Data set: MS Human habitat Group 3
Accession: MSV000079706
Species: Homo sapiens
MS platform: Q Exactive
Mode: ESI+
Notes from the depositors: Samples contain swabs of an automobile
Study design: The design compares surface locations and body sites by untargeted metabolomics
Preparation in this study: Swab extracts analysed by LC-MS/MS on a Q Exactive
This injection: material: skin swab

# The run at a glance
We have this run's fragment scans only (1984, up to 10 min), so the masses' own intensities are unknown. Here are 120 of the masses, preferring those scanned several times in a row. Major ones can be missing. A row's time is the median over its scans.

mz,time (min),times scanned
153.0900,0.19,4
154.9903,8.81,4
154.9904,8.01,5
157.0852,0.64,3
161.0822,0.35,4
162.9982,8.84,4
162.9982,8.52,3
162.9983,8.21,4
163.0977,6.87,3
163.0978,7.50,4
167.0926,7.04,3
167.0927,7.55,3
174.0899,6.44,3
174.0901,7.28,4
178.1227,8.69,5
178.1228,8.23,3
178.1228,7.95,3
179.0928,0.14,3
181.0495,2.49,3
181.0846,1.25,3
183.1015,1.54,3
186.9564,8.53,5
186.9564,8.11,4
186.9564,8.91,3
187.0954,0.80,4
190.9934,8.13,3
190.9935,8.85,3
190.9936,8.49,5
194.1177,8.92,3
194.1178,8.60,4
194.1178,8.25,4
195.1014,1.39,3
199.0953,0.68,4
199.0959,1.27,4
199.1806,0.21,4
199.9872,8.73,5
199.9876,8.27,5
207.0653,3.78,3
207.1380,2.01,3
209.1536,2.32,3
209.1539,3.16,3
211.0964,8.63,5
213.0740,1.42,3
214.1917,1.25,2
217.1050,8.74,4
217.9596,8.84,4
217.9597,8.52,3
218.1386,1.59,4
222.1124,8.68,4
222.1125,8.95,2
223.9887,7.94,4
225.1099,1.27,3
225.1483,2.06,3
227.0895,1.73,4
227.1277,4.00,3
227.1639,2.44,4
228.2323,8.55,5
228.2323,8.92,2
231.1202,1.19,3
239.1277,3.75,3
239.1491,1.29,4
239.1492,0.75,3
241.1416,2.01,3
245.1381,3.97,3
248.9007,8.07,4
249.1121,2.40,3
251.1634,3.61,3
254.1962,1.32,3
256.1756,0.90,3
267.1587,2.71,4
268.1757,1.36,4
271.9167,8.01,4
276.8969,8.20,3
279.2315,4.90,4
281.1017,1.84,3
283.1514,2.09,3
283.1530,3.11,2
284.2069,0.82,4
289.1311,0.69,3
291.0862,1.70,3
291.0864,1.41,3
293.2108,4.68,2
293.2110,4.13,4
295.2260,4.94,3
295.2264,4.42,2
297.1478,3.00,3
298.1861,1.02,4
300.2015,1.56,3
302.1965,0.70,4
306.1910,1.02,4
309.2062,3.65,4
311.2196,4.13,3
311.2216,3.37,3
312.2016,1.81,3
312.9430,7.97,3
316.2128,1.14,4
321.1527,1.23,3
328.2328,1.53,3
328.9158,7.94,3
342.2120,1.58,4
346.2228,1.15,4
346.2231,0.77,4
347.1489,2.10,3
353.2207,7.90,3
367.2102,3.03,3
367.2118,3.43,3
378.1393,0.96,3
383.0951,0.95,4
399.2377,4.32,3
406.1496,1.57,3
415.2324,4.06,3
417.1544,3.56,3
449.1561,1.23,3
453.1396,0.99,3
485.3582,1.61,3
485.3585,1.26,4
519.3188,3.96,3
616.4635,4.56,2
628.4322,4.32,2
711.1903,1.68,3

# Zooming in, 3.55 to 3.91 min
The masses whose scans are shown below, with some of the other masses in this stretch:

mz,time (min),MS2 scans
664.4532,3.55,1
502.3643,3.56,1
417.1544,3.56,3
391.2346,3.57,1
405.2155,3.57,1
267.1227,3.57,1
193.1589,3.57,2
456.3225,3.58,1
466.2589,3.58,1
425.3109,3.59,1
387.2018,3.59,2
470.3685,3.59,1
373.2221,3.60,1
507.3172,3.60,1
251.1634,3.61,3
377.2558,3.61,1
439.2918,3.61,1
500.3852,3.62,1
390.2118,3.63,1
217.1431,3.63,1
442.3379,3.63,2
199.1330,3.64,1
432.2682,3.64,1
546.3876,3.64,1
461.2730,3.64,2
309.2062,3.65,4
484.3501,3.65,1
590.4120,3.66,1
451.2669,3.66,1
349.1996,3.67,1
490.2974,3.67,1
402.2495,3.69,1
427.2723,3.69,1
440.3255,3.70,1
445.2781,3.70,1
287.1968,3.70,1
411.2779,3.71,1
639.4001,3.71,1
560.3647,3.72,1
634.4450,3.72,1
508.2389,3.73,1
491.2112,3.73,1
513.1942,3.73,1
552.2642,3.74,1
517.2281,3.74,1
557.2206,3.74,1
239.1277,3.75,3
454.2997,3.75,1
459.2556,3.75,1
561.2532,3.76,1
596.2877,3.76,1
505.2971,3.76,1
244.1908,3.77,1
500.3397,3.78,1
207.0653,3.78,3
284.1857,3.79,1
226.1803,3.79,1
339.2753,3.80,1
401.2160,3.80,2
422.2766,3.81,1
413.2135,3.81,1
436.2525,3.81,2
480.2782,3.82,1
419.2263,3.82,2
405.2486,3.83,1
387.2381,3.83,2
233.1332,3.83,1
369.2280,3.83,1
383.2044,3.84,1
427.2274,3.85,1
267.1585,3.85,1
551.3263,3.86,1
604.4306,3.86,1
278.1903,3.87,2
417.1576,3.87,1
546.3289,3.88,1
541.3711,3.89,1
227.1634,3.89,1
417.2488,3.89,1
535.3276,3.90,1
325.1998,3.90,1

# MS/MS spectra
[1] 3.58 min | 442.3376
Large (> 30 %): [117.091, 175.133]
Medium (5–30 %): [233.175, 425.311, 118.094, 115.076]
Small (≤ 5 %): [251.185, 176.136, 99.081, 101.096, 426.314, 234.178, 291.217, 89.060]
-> Likely PPG (7), CC(O)COC(C)COC(C)COC(C)COC(C)COC(C)COC(C)CO (C21H44O8, [M+NH4]+). Class: Organooxygen compounds.
Possible structures for C21H44O8 [M+NH4]+ (probability): PPG (7), CC(O)COC(C)COC(C)COC(C)COC(C)COC(C)COC(C)CO 76% | CC(O)COCC(C)OCC(C)OCC(C)OCC(C)OCC(C)OCC(C)O 4% | not listed 20%
Assigned peaks: 99.081 C6H11O+ | 115.076 C6H11O2+ | 117.091 C6H13O2+ | 175.133 C9H19O3+ | 233.175 C12H25O4+ | 251.185 C12H27O5+ | 425.311 C21H45O8+

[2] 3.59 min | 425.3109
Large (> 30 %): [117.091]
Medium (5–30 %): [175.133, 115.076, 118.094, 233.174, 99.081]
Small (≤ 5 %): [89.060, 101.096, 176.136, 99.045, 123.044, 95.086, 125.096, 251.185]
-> Appears at about the same time as scan 1, and the two masses fit one molecule, C21H44O8, as [M+NH4]+ there and [M+H]+ here. [M+H]+ of C21H44O8; probably PPG (7), CC(O)COC(C)COC(C)COC(C)COC(C)COC(C)COC(C)CO or a near isomer. Class: Organooxygen compounds.
Possible structures for C21H44O8 [M+H]+ (probability): PPG (7), CC(O)COC(C)COC(C)COC(C)COC(C)COC(C)COC(C)CO 34% | OCCCOCCCOCCCOCCCOCCCOCCCOCCCO 5% | CC(O)COCC(C)OCC(C)OCC(C)OCC(C)OCC(C)OCC(C)O 4% | not listed 57%
Assigned peaks: 99.081 C6H11O+ | 115.076 C6H11O2+ | 117.091 C6H13O2+ | 175.133 C9H19O3+ | 233.174 C12H25O4+

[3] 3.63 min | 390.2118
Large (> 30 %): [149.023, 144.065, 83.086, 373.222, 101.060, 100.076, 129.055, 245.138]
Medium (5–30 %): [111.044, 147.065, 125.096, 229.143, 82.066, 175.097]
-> C18H32NO8+; most likely C18H31NO8 as [M+H]+. No structure assigned.
Assigned peaks: 82.066 C5H8N+ | 83.086 C6H11+ | 100.076 C5H10NO+ | 101.060 C5H9O2+ | 111.044 C6H7O2+ | 129.055 C6H9O3+ | 144.065 C6H10NO3+ | 147.065 C6H11O4+ | 149.023 C8H5O3+ | 175.097 C8H15O4+ | 229.143 C12H21O4+ | 245.138 C12H21O5+

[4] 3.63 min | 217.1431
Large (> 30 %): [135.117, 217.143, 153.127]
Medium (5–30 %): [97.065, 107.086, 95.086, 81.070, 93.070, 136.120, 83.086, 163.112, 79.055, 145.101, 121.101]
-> The ion is C11H21O4+. Class: Fatty Acyls.
Assigned peaks: 79.055 C6H7+ | 81.070 C6H9+ | 83.086 C6H11+ | 93.070 C7H9+ | 95.086 C7H11+ | 97.065 C6H9O+ | 107.086 C8H11+ | 121.101 C9H13+ | 135.117 C10H15+ | 145.101 C11H13+ | 153.127 C10H17O+ | 163.112 C11H15O+ | 217.143 C11H21O4+ precursor

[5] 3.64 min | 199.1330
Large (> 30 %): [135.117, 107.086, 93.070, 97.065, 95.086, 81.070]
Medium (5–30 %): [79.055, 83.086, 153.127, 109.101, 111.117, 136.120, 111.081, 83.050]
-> The ion is C11H19O3+.
Assigned peaks: 79.055 C6H7+ | 81.070 C6H9+ | 83.050 C5H7O+ | 83.086 C6H11+ | 93.070 C7H9+ | 95.086 C7H11+ | 97.065 C6H9O+ | 107.086 C8H11+ | 109.101 C8H13+ | 111.081 C7H11O+ | 111.117 C8H15+ | 135.117 C10H15+ | 153.127 C10H17O+

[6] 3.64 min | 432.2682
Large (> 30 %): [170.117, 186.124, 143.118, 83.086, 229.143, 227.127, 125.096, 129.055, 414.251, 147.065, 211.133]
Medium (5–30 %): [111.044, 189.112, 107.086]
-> Fragments with one fitting formula: 111.044 C6H7O2+, 107.086 C8H11+, 83.086 C6H11+. No formula scored well. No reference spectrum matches.

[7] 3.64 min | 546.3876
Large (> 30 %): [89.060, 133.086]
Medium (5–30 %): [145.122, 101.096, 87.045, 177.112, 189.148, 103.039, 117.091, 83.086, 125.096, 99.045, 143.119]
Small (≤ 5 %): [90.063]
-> Fragments with one fitting formula: 117.091 C6H13O2+, 103.039 C4H7O3+, 101.096 C6H13O+, 99.045 C5H7O2+, 89.060 C4H9O2+, 87.045 C4H7O2+, 83.086 C6H11+. Commonly read as 89.060 (polyethylene glycol unit), though other structures fit. No formula scored well. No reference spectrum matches.

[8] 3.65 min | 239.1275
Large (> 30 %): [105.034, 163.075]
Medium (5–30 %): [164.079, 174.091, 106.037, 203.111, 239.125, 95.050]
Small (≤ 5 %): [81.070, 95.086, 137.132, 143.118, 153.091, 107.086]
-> C13H19O4+; most likely C13H18O4 as [M+H]+. No structure assigned. Class: Benzene and substituted derivatives.
Assigned peaks: 81.070 C6H9+ | 95.050 C6H7O+ | 95.086 C7H11+ | 105.034 C7H5O+ | 137.132 C10H17+ | 163.075 C10H11O2+

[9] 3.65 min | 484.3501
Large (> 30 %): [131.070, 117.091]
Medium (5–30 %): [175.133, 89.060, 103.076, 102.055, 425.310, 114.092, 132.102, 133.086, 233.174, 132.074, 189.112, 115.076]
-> Fragments with one fitting formula: 117.091 C6H13O2+, 115.076 C6H11O2+, 114.092 C6H12NO+, 103.076 C5H11O2+, 102.055 C4H8NO2+, 89.060 C4H9O2+. No formula scored well. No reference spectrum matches.

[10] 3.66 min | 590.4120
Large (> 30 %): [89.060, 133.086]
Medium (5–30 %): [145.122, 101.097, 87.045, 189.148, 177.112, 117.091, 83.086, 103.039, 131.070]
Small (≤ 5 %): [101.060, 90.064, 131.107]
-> Ion formula probably C27H60NO12+.
Assigned peaks: 83.086 C6H11+ | 87.045 C4H7O2+ | 89.060 C4H9O2+ | 101.060 C5H9O2+ | 101.097 C6H13O+ | 103.039 C4H7O3+ | 117.091 C6H13O2+ | 131.070 C6H11O3+ | 145.122 C8H17O2+ | 177.112 C8H17O4+ | 189.148 C10H21O3+

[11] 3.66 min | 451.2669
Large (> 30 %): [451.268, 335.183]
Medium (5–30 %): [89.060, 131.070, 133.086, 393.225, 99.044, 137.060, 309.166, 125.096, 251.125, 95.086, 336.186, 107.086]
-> Fragments with one fitting formula: 107.086 C8H11+, 99.044 C5H7O2+, 95.086 C7H11+, 89.060 C4H9O2+. Commonly read as 89.060 (polyethylene glycol unit), though other structures fit. Formula candidates: C23H40NaO7+, score 0.22. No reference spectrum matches.

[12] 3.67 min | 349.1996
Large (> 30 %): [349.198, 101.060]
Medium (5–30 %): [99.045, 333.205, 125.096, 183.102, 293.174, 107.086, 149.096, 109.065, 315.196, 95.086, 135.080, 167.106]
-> Formula candidates: C20H29O5+, score 0.89. Assuming C20H29O5+: assigned product ions: 293.174 C17H25O4+, 183.102 C10H15O3+, 167.106 C10H15O2+, 149.096 C10H13O+, 135.080 C9H11O+, 109.065 C7H9O+, 107.086 C8H11+, 101.060 C5H9O2+, 99.045 C5H7O2+, 95.086 C7H11+. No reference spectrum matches.

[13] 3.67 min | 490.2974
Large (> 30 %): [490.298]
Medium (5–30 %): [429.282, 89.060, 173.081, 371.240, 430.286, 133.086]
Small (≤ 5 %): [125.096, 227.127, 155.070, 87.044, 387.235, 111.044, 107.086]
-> Fragments with one fitting formula: 111.044 C6H7O2+, 107.086 C8H11+, 89.060 C4H9O2+, 87.044 C4H7O2+. Commonly read as 89.060 (polyethylene glycol unit), though other structures fit. No formula scored well. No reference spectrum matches.

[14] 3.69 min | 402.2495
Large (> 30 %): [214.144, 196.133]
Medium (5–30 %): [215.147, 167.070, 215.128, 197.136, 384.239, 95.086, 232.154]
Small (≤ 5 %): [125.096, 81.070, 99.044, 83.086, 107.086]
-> C20H36NO7+; most likely C20H35NO7 as [M+H]+. No structure assigned.
Possible structures for C20H35NO7 [M+H]+ (probability): O=C(O)CCCCCCCC(=O)NCCOC(=O)CCCCCCCC(=O)O (in silico) 14% | not listed 86%
Assigned peaks: 81.070 C6H9+ | 83.086 C6H11+ | 95.086 C7H11+ | 99.044 C5H7O2+ | 167.070 C9H11O3+ | 196.133 C11H18NO2+ | 214.144 C11H20NO3+ | 215.128 C11H19O4+ | 232.154 C11H22NO4+ | 384.239 C20H34NO6+

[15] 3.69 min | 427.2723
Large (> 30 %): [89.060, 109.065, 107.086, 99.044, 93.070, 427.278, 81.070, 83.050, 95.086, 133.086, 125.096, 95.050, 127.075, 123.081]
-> Fragments with one fitting formula: 109.065 C7H9O+, 107.086 C8H11+, 99.044 C5H7O2+, 95.086 C7H11+, 95.050 C6H7O+, 93.070 C7H9+, 89.060 C4H9O2+, 83.050 C5H7O+, 81.070 C6H9+. Commonly read as 89.060 (polyethylene glycol unit), though other structures fit. No formula scored well. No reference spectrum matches.

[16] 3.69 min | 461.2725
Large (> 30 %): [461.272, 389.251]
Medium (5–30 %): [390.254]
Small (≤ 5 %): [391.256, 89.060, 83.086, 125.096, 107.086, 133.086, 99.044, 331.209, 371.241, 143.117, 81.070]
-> Tentatively CCCCCCOCCOCCOCCOCCOCCOCCOCCC(=O)O or a related isomer (C21H42O9, [M+Na]+). Class: Carboxylic acids and derivatives.
Possible structures for C21H42O9 [M+Na]+ (probability): CCCCCCOCCOCCOCCOCCOCCOCCOCCC(=O)O 38% | CC(O)COC(C)COC(C)COC(C)COC(C)COC(C)COCCC(=O)O 17% | CC(O)COC(C)COC(C)COC(C)COC(C)COC(C)COC(C)C(=O)O (in silico) 3% | not listed 42%
Assigned peaks: 389.251 C18H38NaO7+ | 461.272 C21H42NaO9+ precursor

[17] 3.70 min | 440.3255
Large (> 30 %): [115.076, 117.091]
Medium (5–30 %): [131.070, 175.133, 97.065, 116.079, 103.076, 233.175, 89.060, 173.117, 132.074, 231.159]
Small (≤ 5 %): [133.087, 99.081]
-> Fragments with one fitting formula: 117.091 C6H13O2+, 115.076 C6H11O2+, 103.076 C5H11O2+, 97.065 C6H9O+, 89.060 C4H9O2+. No formula scored well. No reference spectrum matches.

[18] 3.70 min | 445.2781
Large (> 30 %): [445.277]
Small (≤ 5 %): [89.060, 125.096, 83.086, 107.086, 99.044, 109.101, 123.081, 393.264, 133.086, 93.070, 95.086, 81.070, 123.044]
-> Ion formula probably C21H42NaO8+. Another ion of the same compound would help confirm this.
Assigned peaks: 81.070 C6H9+ | 83.086 C6H11+ | 89.060 C4H9O2+ | 93.070 C7H9+ | 95.086 C7H11+ | 99.044 C5H7O2+ | 107.086 C8H11+ | 109.101 C8H13+ | 123.044 C7H7O2+ | 123.081 C8H11O+ | 445.277 C21H42NaO8+ precursor

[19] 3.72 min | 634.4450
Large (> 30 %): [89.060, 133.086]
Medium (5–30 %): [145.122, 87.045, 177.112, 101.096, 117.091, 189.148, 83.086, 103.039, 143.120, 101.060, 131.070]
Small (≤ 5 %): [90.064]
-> Fragments with one fitting formula: 117.091 C6H13O2+, 103.039 C4H7O3+, 101.096 C6H13O+, 101.060 C5H9O2+, 89.060 C4H9O2+, 87.045 C4H7O2+, 83.086 C6H11+. Commonly read as 89.060 (polyethylene glycol unit), though other structures fit. Formula candidates: C33H65NO8P+, score 0.47. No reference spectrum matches.

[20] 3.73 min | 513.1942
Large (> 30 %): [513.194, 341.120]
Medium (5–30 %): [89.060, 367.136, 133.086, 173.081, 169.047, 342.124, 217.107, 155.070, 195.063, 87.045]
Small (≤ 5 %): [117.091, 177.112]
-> C22H34NaO12+; most likely C22H34O12 as [M+Na]+. No structure assigned. Class: Carboxylic acids and derivatives.
Possible structures for C22H34O12 [M+Na]+ (probability): O=C(O)CCCCC(=O)OCCOC(=O)CCCCC(=O)OCCOC(=O)CCCCC(=O)O (in silico) 13% | not listed 87%
Assigned peaks: 87.045 C4H7O2+ | 89.060 C4H9O2+ | 117.091 C6H13O2+ | 155.070 C8H11O3+ | 169.047 C6H10NaO4+ | 173.081 C8H13O4+ | 177.112 C8H17O4+ | 195.063 C8H12NaO4+ | 217.107 C10H17O5+ | 341.120 C14H22NaO8+ | 367.136 C16H24NaO8+ | 513.194 C22H34NaO12+ precursor

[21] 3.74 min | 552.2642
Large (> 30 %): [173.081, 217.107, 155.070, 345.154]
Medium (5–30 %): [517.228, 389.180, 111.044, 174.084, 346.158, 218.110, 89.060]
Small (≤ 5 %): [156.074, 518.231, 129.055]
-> C24H42NO13+; most likely C24H38O13 as [M+NH4]+. No structure assigned. Class: Carboxylic acids and derivatives.
Possible structures for C24H38O13 [M+NH4]+ (probability): O=C(O)CCCCC(=O)OCCOC(=O)CCCCC(=O)OCCOC(=O)CCCCC(=O)OCCO (in silico) 8% | O=C(O)CCCCC(=O)OCCOCCOC(=O)CCCCC(=O)OCCOC(=O)CCCCC(=O)O (in silico) 3% | not listed 89%
Assigned peaks: 89.060 C4H9O2+ | 111.044 C6H7O2+ | 155.070 C8H11O3+ | 173.081 C8H13O4+ | 217.107 C10H17O5+ | 345.154 C16H25O8+ | 389.180 C18H29O9+ | 517.228 C24H37O12+

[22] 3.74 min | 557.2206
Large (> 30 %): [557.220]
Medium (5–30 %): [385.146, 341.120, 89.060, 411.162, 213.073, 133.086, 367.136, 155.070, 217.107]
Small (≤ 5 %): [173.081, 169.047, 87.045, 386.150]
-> Appears at about the same time as scan 21, and the two masses fit one molecule, C24H38O13, as [M+NH4]+ there and [M+Na]+ here. That would make the ion C24H38NaO13+.
Possible structures for C24H38O13 [M+Na]+ (probability): O=C(O)CCCCC(=O)OCCOC(=O)CCCCC(=O)OCCOC(=O)CCCCC(=O)OCCO (in silico) 14% | not listed 86%
Assigned peaks: 87.045 C4H7O2+ | 89.060 C4H9O2+ | 155.070 C8H11O3+ | 169.047 C6H10NaO4+ | 173.081 C8H13O4+ | 213.073 C8H14NaO5+ | 217.107 C10H17O5+ | 341.120 C14H22NaO8+ | 367.136 C16H24NaO8+ | 385.146 C16H26NaO9+ | 411.162 C18H28NaO9+ | 557.220 C24H38NaO13+ precursor

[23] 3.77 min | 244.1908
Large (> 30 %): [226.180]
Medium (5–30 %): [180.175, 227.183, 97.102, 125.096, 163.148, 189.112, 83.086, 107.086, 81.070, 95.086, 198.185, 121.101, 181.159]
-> C13H26NO3+; most likely C13H25NO3 as [M+H]+. No structure assigned. Class: Fatty Acyls.
Possible structures for C13H25NO3 [M+H]+ (probability): 13-amino-13-oxotridecanoic acid, NC(=O)CCCCCCCCCCCC(=O)O (in silico) 21% | not listed 79%
Assigned peaks: 81.070 C6H9+ | 83.086 C6H11+ | 95.086 C7H11+ | 97.102 C7H13+ | 107.086 C8H11+ | 121.101 C9H13+ | 163.148 C12H19+ | 180.175 C12H22N+ | 181.159 C12H21O+ | 198.185 C12H24NO+ | 226.180 C13H24NO2+

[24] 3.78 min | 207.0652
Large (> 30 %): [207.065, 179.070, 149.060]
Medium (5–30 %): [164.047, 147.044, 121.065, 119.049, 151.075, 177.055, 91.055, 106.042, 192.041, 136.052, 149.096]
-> The ion is C11H11O4+.
Assigned peaks: 91.055 C7H7+ | 106.042 C7H6O+• | 119.049 C8H7O+ | 121.065 C8H9O+ | 136.052 C8H8O2+• | 147.044 C9H7O2+ | 149.060 C9H9O2+ | 151.075 C9H11O2+ | 164.047 C9H8O3+• | 177.055 C10H9O3+ | 179.070 C10H11O3+ | 192.041 C10H8O4+• | 207.065 C11H11O4+ precursor

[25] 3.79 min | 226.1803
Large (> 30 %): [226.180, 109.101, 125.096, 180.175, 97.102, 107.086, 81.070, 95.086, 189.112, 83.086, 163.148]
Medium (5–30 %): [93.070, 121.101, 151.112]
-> Elutes with scan 23, and together they fit one molecule, C13H25NO3, as [M+H]+ there and [M+H-H2O]+ here. That would make the ion C13H24NO2+.
Assigned peaks: 81.070 C6H9+ | 83.086 C6H11+ | 93.070 C7H9+ | 95.086 C7H11+ | 97.102 C7H13+ | 107.086 C8H11+ | 109.101 C8H13+ | 121.101 C9H13+ | 151.112 C10H15O+ | 163.148 C12H19+ | 180.175 C12H22N+ | 226.180 C13H24NO2+ precursor

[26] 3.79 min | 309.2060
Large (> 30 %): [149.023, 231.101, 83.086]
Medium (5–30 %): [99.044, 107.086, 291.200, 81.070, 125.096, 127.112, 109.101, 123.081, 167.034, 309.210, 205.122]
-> The ion is C18H29O4+.
Assigned peaks: 81.070 C6H9+ | 83.086 C6H11+ | 99.044 C5H7O2+ | 107.086 C8H11+ | 109.101 C8H13+ | 123.081 C8H11O+ | 127.112 C8H15O+ | 149.023 C8H5O3+ | 167.034 C8H7O4+ | 205.122 C13H17O2+ | 309.210 C18H29O4+ precursor

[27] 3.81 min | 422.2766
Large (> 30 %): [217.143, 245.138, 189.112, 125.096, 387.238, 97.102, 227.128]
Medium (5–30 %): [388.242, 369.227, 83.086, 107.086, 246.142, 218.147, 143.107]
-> Ion formula probably C20H40NO8+.
Assigned peaks: 83.086 C6H11+ | 97.102 C7H13+ | 107.086 C8H11+ | 143.107 C8H15O2+ | 189.112 C9H17O4+ | 217.143 C11H21O4+ | 227.128 C12H19O4+ | 245.138 C12H21O5+ | 369.227 C20H33O6+ | 387.238 C20H35O7+

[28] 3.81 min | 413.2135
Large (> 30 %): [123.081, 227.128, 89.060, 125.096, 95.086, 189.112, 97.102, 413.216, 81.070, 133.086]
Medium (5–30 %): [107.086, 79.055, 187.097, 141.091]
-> Fragments with one fitting formula: 123.081 C8H11O+, 107.086 C8H11+, 97.102 C7H13+, 95.086 C7H11+, 89.060 C4H9O2+, 81.070 C6H9+, 79.055 C6H7+. Commonly read as 89.060 (polyethylene glycol unit), though other structures fit. Formula candidates: C19H34NaO8+, score 0.17. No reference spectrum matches.

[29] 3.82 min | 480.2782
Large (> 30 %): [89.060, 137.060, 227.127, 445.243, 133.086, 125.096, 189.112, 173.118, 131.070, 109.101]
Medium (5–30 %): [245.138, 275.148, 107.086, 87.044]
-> Ion formula probably C22H42NO10+.
Assigned peaks: 87.044 C4H7O2+ | 89.060 C4H9O2+ | 107.086 C8H11+ | 109.101 C8H13+ | 131.070 C6H11O3+ | 137.060 C8H9O2+ | 173.118 C9H17O3+ | 189.112 C9H17O4+ | 227.127 C12H19O4+ | 245.138 C12H21O5+ | 275.148 C13H23O6+ | 445.243 C22H37O9+

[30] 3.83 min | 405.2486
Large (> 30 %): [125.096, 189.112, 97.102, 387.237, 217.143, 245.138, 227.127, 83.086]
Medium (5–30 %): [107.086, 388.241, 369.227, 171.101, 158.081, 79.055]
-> Ion formula probably C20H37O8+.
Assigned peaks: 79.055 C6H7+ | 83.086 C6H11+ | 97.102 C7H13+ | 107.086 C8H11+ | 171.101 C9H15O3+ | 189.112 C9H17O4+ | 217.143 C11H21O4+ | 227.127 C12H19O4+ | 245.138 C12H21O5+ | 369.227 C20H33O6+ | 387.237 C20H35O7+

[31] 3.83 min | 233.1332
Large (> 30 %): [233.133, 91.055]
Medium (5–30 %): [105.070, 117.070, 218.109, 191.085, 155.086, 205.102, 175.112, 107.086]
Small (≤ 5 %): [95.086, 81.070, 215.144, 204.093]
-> The ion is C18H17+.
Assigned peaks: 81.070 C6H9+ | 91.055 C7H7+ | 95.086 C7H11+ | 105.070 C8H9+ | 107.086 C8H11+ | 117.070 C9H9+ | 155.086 C12H11+ | 191.085 C15H11+ | 204.093 C16H12+• | 205.102 C16H13+ | 218.109 C17H14+• | 233.133 C18H17+ precursor

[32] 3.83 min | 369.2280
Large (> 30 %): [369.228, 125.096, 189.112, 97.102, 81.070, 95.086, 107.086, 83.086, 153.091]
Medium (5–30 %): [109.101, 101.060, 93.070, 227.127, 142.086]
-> The ion is C20H33O6+.
Assigned peaks: 81.070 C6H9+ | 83.086 C6H11+ | 93.070 C7H9+ | 95.086 C7H11+ | 97.102 C7H13+ | 101.060 C5H9O2+ | 107.086 C8H11+ | 109.101 C8H13+ | 153.091 C9H13O2+ | 189.112 C9H17O4+ | 227.127 C12H19O4+ | 369.228 C20H33O6+ precursor

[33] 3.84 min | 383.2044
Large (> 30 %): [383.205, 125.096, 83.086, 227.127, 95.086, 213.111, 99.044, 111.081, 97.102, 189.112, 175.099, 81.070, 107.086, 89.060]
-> Tentatively Tributyl citrate, CCCCOC(=O)CC(O)(CC(=O)OCCCC)C(=O)OCCCC (C18H32O7, [M+Na]+). The call may need more than this one scan.
Possible structures for C18H32O7 [M+Na]+ (probability): Tributyl citrate, CCCCOC(=O)CC(O)(CC(=O)OCCCC)C(=O)OCCCC 52% | not listed 48%
Assigned peaks: 81.070 C6H9+ | 83.086 C6H11+ | 89.060 C4H9O2+ | 95.086 C7H11+ | 97.102 C7H13+ | 99.044 C5H7O2+ | 107.086 C8H11+ | 111.081 C7H11O+ | 189.112 C9H17O4+ | 213.111 C11H17O4+ | 227.127 C12H19O4+ | 383.205 C18H32NaO7+ precursor

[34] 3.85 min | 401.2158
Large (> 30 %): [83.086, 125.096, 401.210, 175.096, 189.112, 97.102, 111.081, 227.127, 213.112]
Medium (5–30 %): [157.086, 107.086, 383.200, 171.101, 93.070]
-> Fragments with one fitting formula: 111.081 C7H11O+, 107.086 C8H11+, 97.102 C7H13+, 93.070 C7H9+, 83.086 C6H11+. Formula candidates: C20H33O8+, score 0.39. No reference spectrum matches.

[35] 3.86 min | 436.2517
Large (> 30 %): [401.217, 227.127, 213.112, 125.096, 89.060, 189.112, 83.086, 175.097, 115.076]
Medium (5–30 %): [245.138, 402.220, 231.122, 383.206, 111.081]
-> Ion formula probably C20H38NO9+. This scan alone may not settle the call.
Assigned peaks: 83.086 C6H11+ | 89.060 C4H9O2+ | 111.081 C7H11O+ | 115.076 C6H11O2+ | 175.097 C8H15O4+ | 189.112 C9H17O4+ | 213.112 C11H17O4+ | 227.127 C12H19O4+ | 231.122 C11H19O5+ | 245.138 C12H21O5+ | 383.206 C20H31O7+ | 401.217 C20H33O8+

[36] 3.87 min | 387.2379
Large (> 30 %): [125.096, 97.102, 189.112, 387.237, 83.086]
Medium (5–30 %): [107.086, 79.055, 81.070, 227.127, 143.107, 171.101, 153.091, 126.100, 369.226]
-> The ion is C20H35O7+.
Assigned peaks: 79.055 C6H7+ | 81.070 C6H9+ | 83.086 C6H11+ | 97.102 C7H13+ | 107.086 C8H11+ | 143.107 C8H15O2+ | 153.091 C9H13O2+ | 171.101 C9H15O3+ | 189.112 C9H17O4+ | 227.127 C12H19O4+ | 369.226 C20H33O6+ | 387.237 C20H35O7+ precursor

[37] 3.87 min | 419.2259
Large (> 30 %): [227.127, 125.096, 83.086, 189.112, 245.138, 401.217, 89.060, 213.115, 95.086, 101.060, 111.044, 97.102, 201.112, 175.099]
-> Ion formula probably C20H35O9+.
Assigned peaks: 83.086 C6H11+ | 89.060 C4H9O2+ | 95.086 C7H11+ | 97.102 C7H13+ | 101.060 C5H9O2+ | 111.044 C6H7O2+ | 189.112 C9H17O4+ | 201.112 C10H17O4+ | 227.127 C12H19O4+ | 245.138 C12H21O5+ | 401.217 C20H33O8+

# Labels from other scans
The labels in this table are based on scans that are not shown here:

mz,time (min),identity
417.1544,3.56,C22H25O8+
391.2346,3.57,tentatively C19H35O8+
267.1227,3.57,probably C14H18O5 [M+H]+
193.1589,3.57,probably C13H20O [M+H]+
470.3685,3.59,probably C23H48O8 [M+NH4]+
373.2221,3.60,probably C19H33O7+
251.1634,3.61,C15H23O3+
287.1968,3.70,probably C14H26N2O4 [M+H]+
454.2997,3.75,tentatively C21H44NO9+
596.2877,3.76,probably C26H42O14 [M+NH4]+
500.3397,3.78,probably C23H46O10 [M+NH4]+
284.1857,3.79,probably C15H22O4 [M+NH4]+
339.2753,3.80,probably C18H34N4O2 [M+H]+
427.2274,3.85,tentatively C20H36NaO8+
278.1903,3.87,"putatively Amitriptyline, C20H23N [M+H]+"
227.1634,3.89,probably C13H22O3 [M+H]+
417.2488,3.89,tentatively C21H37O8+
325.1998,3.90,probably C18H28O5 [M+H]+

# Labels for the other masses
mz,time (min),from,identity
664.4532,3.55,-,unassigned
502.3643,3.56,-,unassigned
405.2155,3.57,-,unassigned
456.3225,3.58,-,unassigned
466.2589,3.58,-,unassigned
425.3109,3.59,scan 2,"likely PPG (7) or an isomer, C21H44O8 [M+H]+, usually a lab contaminant"
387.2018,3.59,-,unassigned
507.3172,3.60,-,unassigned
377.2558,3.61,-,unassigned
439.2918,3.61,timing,"probably [M+H]+ of the molecule that gives 461.2730 (tentatively CCCCCCOCCOCCOCCOCCOCCOCCOCCC(=O)O or an isomer), usually a lab contaminant"
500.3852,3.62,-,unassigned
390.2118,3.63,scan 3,probably C18H31NO8 [M+H]+
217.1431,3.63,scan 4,C11H21O4+
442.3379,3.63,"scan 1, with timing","probably [M+NH4]+ of the molecule that gives 425.3109 (likely PPG (7) or an isomer), usually a lab contaminant"
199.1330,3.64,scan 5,C11H19O3+
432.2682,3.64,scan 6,unassigned
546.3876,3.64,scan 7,unassigned
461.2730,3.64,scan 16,"tentatively CCCCCCOCCOCCOCCOCCOCCOCCOCCC(=O)O or an isomer, C21H42O9 [M+Na]+, usually a lab contaminant"
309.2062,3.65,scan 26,C18H29O4+
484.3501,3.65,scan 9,unassigned
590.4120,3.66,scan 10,tentatively C27H60NO12+
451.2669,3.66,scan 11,unassigned
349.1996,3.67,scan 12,unassigned
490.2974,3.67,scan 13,unassigned
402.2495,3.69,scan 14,probably C20H35NO7 [M+H]+
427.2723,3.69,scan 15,unassigned
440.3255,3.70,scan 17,unassigned
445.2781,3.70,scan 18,tentatively C21H42NaO8+
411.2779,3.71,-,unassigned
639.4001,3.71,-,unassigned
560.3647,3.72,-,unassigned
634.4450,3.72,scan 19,unassigned
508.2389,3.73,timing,probably [M+NH4]+ of the molecule that gives 513.1942 (C22H34O12)
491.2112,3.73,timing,probably [M+H]+ of the molecule that gives 513.1942 (C22H34O12)
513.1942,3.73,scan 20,probably C22H34O12 [M+Na]+
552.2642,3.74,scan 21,probably C24H38O13 [M+NH4]+
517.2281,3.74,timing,probably [M+H-H2O]+ of the molecule that gives 552.2642 (C24H38O13)
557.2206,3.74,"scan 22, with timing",probably [M+Na]+ of the molecule that gives 552.2642 (C24H38O13)
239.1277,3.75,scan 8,probably C13H18O4 [M+H]+
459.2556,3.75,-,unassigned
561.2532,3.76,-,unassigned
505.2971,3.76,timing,probably [M+Na]+ of the molecule that gives 500.3397 (C23H46O10)
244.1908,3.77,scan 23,probably C13H25NO3 [M+H]+
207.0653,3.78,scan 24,C11H11O4+
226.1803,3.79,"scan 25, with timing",probably [M+H-H2O]+ of the molecule that gives 244.1908 (C13H25NO3)
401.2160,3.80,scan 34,unassigned
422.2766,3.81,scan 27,tentatively C20H40NO8+
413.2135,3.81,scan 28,unassigned
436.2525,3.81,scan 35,tentatively C20H38NO9+
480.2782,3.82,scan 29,tentatively C22H42NO10+
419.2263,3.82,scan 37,tentatively C20H35O9+
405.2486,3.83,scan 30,tentatively C20H37O8+
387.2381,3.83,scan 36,C20H35O7+
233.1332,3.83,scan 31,C18H17+
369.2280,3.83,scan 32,C20H33O6+
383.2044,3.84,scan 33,"tentatively Tributyl citrate, C18H32O7 [M+Na]+, usually a lab contaminant"
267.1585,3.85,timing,probably [M+H]+ of the molecule that gives 284.1857 (C15H22O4)
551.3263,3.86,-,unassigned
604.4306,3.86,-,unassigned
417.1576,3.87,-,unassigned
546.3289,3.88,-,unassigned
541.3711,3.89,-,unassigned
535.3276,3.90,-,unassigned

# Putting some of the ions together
- At 3.59 min, 2 masses probably come from one molecule, likely PPG (7) or an isomer (C21H44O8), usually a lab contaminant: 425.3109 [M+H]+ and 442.3379 [M+NH4]+.
- At 3.64 min, 2 masses probably come from one molecule, tentatively CCCCCCOCCOCCOCCOCCOCCOCCOCCC(=O)O or an isomer (C21H42O9), usually a lab contaminant: 461.2730 [M+Na]+ and 439.2918 [M+H]+.
- At 3.73 min, 3 masses probably come from one molecule, C22H34O12: 513.1942 [M+Na]+, 491.2112 [M+H]+ and 508.2389 [M+NH4]+.
- At 3.74 min, 3 masses probably come from one molecule, C24H38O13: 552.2642 [M+NH4]+, 557.2206 [M+Na]+ and 517.2281 [M+H-H2O]+.
- At 3.77 min, 2 masses probably come from one molecule, C13H25NO3: 244.1908 [M+H]+ and 226.1803 [M+H-H2O]+.
- At 3.78 min, 2 masses probably come from one molecule, C23H46O10: 500.3397 [M+NH4]+ and 505.2971 [M+Na]+.
- At 3.79 min, 2 masses probably come from one molecule, C15H22O4: 284.1857 [M+NH4]+ and 267.1585 [M+H]+.